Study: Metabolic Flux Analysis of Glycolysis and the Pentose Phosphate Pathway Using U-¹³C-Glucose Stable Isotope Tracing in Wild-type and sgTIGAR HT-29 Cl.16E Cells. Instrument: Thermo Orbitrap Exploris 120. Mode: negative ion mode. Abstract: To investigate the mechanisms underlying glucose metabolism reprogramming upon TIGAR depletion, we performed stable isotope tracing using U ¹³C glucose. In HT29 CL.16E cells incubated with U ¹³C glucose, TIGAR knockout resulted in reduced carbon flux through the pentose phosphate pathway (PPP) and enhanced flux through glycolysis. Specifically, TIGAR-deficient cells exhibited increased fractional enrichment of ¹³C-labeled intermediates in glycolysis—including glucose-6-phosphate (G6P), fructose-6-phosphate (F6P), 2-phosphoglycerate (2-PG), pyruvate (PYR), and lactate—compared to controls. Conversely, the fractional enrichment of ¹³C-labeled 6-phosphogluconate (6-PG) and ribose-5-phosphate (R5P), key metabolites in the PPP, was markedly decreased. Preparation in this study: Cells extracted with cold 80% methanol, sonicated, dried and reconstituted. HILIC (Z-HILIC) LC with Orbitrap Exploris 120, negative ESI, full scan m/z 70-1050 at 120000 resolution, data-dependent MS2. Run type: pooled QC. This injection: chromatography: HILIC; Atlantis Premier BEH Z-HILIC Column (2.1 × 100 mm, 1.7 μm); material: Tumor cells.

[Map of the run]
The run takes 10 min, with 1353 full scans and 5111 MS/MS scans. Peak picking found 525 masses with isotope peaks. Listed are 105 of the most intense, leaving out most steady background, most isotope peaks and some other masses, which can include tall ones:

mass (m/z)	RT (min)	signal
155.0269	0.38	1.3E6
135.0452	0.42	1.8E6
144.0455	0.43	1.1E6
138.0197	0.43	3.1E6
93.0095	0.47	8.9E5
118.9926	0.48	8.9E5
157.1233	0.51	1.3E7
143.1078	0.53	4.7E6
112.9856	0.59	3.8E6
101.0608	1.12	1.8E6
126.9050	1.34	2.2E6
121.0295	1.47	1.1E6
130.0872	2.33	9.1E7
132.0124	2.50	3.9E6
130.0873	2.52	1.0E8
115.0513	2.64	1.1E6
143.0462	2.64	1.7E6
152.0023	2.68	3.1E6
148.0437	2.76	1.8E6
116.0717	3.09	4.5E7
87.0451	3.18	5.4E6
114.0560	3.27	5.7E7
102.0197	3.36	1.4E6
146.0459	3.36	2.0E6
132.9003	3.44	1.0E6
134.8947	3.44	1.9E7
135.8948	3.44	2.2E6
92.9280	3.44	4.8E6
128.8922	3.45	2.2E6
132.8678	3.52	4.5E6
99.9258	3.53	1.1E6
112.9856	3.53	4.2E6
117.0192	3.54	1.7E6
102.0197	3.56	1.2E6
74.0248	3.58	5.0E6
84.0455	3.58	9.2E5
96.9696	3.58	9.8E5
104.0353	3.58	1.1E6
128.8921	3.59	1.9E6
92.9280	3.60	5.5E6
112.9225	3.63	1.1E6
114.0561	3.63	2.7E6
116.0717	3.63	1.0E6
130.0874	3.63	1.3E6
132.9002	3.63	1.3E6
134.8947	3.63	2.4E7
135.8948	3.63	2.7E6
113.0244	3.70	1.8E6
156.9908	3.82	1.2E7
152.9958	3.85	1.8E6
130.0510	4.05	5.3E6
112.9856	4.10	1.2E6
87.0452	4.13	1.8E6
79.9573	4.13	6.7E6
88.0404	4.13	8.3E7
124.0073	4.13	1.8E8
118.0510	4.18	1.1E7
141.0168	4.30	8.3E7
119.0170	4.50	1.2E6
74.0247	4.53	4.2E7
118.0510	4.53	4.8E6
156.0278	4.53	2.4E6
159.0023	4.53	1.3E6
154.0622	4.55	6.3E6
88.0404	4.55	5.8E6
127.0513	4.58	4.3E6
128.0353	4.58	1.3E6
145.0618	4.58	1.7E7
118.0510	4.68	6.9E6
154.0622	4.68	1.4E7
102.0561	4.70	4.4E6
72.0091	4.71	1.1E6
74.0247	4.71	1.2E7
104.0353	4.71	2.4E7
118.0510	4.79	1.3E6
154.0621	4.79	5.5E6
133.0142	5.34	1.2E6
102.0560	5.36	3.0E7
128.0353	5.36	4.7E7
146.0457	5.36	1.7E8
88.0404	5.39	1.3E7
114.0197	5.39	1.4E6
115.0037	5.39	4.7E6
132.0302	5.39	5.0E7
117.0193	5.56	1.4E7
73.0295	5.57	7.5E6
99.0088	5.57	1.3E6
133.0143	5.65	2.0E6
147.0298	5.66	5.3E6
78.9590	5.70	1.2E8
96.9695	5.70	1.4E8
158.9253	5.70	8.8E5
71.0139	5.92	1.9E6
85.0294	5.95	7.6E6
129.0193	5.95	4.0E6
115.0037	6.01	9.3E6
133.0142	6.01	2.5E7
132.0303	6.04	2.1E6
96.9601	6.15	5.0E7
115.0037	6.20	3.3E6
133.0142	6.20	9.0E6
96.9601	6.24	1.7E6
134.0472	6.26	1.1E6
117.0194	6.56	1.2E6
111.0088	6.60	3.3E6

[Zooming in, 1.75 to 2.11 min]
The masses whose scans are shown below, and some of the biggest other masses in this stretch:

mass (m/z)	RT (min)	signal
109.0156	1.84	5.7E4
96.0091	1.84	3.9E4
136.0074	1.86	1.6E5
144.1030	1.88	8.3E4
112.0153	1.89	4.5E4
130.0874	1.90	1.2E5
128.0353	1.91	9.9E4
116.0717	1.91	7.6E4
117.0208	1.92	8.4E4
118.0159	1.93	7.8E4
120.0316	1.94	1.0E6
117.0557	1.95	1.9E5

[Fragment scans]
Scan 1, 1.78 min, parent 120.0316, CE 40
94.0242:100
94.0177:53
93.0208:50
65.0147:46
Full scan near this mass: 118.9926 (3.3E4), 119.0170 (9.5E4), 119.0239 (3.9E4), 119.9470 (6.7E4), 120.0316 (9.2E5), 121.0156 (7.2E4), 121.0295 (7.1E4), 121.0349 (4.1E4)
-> Ion C4H2N5-, likely [M-H]- of C4H3N5; structure open. Some main peaks are unassigned, so the spectrum may be mixed.

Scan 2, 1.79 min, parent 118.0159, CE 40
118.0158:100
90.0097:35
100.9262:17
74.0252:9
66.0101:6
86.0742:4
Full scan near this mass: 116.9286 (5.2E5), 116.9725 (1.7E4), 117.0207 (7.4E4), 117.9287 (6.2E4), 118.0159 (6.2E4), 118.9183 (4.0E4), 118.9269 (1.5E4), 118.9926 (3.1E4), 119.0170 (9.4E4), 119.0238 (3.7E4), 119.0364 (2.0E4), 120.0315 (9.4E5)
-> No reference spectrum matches. No confident formula. Small ions: 74.0252 C2H4NO2-. Commonly read as 74.0252 (glycinate), though other structures fit. The spectrum may be mixed.

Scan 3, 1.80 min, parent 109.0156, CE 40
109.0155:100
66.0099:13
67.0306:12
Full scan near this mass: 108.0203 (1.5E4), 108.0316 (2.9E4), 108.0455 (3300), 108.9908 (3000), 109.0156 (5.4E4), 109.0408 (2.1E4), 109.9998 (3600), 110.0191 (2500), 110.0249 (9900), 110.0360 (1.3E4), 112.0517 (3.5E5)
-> Ion C3HN4O-, likely [M-H]- of C3H2N4O; structure open.

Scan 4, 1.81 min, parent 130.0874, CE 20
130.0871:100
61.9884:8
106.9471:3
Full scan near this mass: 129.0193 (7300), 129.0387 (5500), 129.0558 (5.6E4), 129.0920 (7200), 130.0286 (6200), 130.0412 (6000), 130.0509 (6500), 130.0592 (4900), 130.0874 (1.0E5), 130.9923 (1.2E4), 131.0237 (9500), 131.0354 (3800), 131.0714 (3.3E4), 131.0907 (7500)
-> Ion formula C6H12NO2-; adduct and structure open. A better scan would help confirm this.

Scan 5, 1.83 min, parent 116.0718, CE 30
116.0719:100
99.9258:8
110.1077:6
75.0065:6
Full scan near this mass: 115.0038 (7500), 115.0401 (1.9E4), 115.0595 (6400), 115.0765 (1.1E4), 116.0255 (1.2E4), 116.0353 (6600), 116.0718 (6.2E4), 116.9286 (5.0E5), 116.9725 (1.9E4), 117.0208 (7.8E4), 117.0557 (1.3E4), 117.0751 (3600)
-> Ion formula probably C5H10NO2-.

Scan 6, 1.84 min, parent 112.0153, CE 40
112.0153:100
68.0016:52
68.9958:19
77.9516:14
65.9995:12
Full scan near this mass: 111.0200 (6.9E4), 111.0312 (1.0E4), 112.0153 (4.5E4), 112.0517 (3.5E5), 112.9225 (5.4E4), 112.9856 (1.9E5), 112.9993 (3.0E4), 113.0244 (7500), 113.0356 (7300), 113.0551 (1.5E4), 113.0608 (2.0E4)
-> Ion C3H2N3O2-, likely [M-H]- of C3H3N3O2; structure open. The spectrum may be mixed.
Annotated peaks:
68.0016 C2N2O-•
112.0153 precursor
Ranked candidates for C3H3N3O2 [M-H]-:
Nitroimidazole, O=[N+]([O-])c1ncc[nH]1 0.34
5-nitro-1H-imidazole, O=[N+]([O-])c1cnc[nH]1 0.04
2H-1,2,4-triazine-3,5-dione, O=c1cn[nH]c(=O)[nH]1 0.03
none of these 0.59

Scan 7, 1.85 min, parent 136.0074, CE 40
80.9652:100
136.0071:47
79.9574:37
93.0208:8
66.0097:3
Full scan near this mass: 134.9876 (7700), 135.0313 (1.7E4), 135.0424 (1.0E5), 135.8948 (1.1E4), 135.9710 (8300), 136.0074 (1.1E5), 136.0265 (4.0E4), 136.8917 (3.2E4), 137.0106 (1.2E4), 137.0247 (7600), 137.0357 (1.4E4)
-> Ion C3H6NO3S-, likely [M-H]- of C3H7NO3S; structure open.
Annotated peaks:
80.9652 HO3S- (C3H5N lost)
136.0071 precursor
Ranked candidates for C3H7NO3S [M-H]-:
3-iminopropane-1-sulfonic acid, N=CCCS(=O)(=O)O 0.23
(ethenylamino)methanesulfonic acid, C=CNCS(=O)(=O)O 0.21
1-aminoprop-2-ene-1-sulfonic acid, C=CC(N)S(=O)(=O)O 0.06
none of these 0.50

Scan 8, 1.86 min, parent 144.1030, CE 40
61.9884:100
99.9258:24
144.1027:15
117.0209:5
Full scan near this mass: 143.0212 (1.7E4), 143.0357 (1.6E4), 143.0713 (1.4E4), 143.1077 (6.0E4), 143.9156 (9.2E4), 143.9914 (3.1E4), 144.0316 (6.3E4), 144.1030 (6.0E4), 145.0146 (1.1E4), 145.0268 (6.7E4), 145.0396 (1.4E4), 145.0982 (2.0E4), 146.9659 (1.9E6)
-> Ion formula probably C7H14NO2-. Some main peaks are unassigned, so the spectrum may be mixed. The spectrum may be mixed.

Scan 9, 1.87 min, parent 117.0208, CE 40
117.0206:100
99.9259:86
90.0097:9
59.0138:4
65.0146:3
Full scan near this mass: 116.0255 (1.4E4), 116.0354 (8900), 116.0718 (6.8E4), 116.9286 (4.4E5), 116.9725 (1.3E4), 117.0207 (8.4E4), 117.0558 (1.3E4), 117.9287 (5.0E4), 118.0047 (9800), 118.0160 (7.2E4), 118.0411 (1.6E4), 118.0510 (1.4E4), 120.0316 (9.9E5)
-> Reads as inorganic or metal-containing ion. A better scan would help confirm this. The spectrum may be mixed.

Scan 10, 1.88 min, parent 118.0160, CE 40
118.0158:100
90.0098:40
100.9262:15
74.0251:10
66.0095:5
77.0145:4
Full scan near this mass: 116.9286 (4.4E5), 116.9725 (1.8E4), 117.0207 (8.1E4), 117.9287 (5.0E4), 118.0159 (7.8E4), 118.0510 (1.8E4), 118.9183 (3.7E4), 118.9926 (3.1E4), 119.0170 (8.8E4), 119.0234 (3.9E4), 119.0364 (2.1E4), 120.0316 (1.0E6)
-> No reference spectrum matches. No confident formula. Small ions: 74.0251 C2H4NO2-. Commonly read as 74.0251 (glycinate), though other structures fit. The spectrum may be mixed.

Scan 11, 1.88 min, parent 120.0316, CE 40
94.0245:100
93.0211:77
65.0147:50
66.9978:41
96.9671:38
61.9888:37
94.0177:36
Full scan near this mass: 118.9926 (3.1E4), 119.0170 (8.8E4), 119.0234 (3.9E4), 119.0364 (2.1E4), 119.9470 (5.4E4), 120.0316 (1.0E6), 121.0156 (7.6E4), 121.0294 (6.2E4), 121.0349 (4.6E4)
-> Ion formula probably C4H2N5-. Some main peaks are unassigned, so the spectrum may be mixed.

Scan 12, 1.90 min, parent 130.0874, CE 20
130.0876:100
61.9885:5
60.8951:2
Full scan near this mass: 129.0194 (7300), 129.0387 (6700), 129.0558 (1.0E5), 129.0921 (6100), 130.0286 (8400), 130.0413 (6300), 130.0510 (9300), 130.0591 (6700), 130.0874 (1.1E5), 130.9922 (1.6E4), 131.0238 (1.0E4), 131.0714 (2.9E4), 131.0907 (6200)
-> Ion formula C6H12NO2-; adduct and structure open. A better scan would help confirm this.

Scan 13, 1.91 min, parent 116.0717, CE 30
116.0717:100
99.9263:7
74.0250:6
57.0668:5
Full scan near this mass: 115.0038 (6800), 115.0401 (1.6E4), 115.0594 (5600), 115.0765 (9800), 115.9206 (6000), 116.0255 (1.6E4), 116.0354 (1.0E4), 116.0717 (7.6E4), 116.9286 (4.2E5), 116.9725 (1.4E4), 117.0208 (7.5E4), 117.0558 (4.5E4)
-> Ion C5H10NO2-, likely [M-H]- of C5H11NO2; structure open.

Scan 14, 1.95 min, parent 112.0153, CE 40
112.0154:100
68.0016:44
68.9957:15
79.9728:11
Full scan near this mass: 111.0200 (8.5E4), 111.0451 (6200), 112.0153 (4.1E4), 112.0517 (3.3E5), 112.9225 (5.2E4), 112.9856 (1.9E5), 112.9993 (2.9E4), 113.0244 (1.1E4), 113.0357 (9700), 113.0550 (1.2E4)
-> Ion C3H2N3O2-, likely [M-H]- of C3H3N3O2; structure open. The spectrum may be mixed.
Annotated peaks:
68.0016 C2N2O-•
112.0154 precursor
Ranked candidates for C3H3N3O2 [M-H]-:
Nitroimidazole, O=[N+]([O-])c1ncc[nH]1 0.34
none of these 0.66

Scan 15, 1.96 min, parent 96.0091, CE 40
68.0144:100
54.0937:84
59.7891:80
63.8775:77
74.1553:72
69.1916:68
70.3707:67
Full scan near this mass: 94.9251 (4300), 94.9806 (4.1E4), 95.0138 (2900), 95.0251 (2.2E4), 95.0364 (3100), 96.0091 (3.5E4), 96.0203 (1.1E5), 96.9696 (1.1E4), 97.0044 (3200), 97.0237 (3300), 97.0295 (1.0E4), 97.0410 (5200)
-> Ion formula C4H2NO2-; adduct and structure open. May be an in-source fragment. The spectrum may be mixed.

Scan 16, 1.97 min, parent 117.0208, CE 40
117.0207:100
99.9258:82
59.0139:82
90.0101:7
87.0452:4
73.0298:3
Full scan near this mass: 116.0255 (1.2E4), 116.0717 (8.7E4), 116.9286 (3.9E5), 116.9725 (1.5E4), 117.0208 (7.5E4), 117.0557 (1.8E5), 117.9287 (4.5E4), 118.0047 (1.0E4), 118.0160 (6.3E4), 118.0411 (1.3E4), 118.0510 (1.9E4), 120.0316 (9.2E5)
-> Reads as inorganic or metal-containing ion. A better scan would help confirm this. The spectrum may be mixed.

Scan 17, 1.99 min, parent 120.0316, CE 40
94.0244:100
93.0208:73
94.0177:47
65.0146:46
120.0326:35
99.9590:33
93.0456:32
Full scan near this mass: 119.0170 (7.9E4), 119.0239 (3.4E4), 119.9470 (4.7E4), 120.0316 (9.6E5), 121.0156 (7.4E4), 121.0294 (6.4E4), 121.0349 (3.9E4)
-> Ion C4H2N5-, likely [M-H]- of C4H3N5; structure open. Some main peaks are unassigned, so the spectrum may be mixed.

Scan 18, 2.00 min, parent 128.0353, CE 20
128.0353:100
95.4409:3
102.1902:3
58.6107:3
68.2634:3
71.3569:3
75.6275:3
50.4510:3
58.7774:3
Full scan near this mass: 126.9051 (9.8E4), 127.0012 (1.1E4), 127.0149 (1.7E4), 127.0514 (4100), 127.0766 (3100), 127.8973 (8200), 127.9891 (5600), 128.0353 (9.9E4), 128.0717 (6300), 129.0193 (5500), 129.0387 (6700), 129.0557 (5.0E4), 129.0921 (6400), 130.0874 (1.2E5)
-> Ion formula probably C5H6NO3-. A better scan would help confirm this.

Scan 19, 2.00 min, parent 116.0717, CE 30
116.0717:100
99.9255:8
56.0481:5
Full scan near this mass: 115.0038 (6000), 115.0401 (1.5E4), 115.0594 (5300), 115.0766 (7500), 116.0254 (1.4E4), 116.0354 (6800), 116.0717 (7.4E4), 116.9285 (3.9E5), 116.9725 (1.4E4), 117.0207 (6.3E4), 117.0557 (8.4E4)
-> Ion formula C5H10NO2-; adduct and structure open. A better scan would help confirm this.

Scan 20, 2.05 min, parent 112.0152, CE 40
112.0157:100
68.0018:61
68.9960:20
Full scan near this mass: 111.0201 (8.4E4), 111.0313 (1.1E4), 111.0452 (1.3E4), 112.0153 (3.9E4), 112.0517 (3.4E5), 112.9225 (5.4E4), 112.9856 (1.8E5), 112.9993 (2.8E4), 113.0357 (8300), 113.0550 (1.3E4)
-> Ion C3H2N3O2-, likely [M-H]- of C3H3N3O2; structure open. The spectrum may be mixed.
Annotated peaks:
68.0018 C2N2O-•
112.0157 precursor

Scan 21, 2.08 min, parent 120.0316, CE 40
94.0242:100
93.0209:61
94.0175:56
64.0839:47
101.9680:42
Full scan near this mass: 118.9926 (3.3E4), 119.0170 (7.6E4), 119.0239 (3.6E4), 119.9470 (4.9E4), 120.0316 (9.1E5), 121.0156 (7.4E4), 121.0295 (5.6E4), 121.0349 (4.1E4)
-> Ion formula C4H2N5-; adduct and structure open. A better scan would help confirm this. Some main peaks are unassigned, so the spectrum may be mixed.

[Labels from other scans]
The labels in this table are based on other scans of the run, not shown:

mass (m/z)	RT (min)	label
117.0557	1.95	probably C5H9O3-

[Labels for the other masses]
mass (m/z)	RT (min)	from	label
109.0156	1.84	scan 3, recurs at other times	probably C3H2N4O [M-H]- (perhaps background, or a peak's tail)
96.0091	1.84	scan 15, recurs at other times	probably C4H2NO2- (the spectrum may be mixed) (perhaps background, or a peak's tail)
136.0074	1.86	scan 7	probably C3H7NO3S [M-H]-
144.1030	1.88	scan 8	tentatively C7H14NO2- (the spectrum may be mixed)
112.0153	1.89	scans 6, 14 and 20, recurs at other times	probably C3H3N3O2 [M-H]- (the spectrum may be mixed) (perhaps background, or a peak's tail)
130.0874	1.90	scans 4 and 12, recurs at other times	probably C6H12NO2- (perhaps background, or a peak's tail)
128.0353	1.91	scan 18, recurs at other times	tentatively C5H6NO3- (perhaps background, or a peak's tail)
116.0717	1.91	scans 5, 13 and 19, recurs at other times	probably C5H11NO2 [M-H]- (perhaps background, or a peak's tail)
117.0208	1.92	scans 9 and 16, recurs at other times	probably an inorganic or metal-containing ion (perhaps background, or a peak's tail)
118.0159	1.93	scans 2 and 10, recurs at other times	unknown (perhaps background, or a peak's tail)
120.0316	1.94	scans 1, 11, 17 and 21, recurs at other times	probably C4H3N5 [M-H]- (the spectrum may be mixed) (perhaps background, or a peak's tail)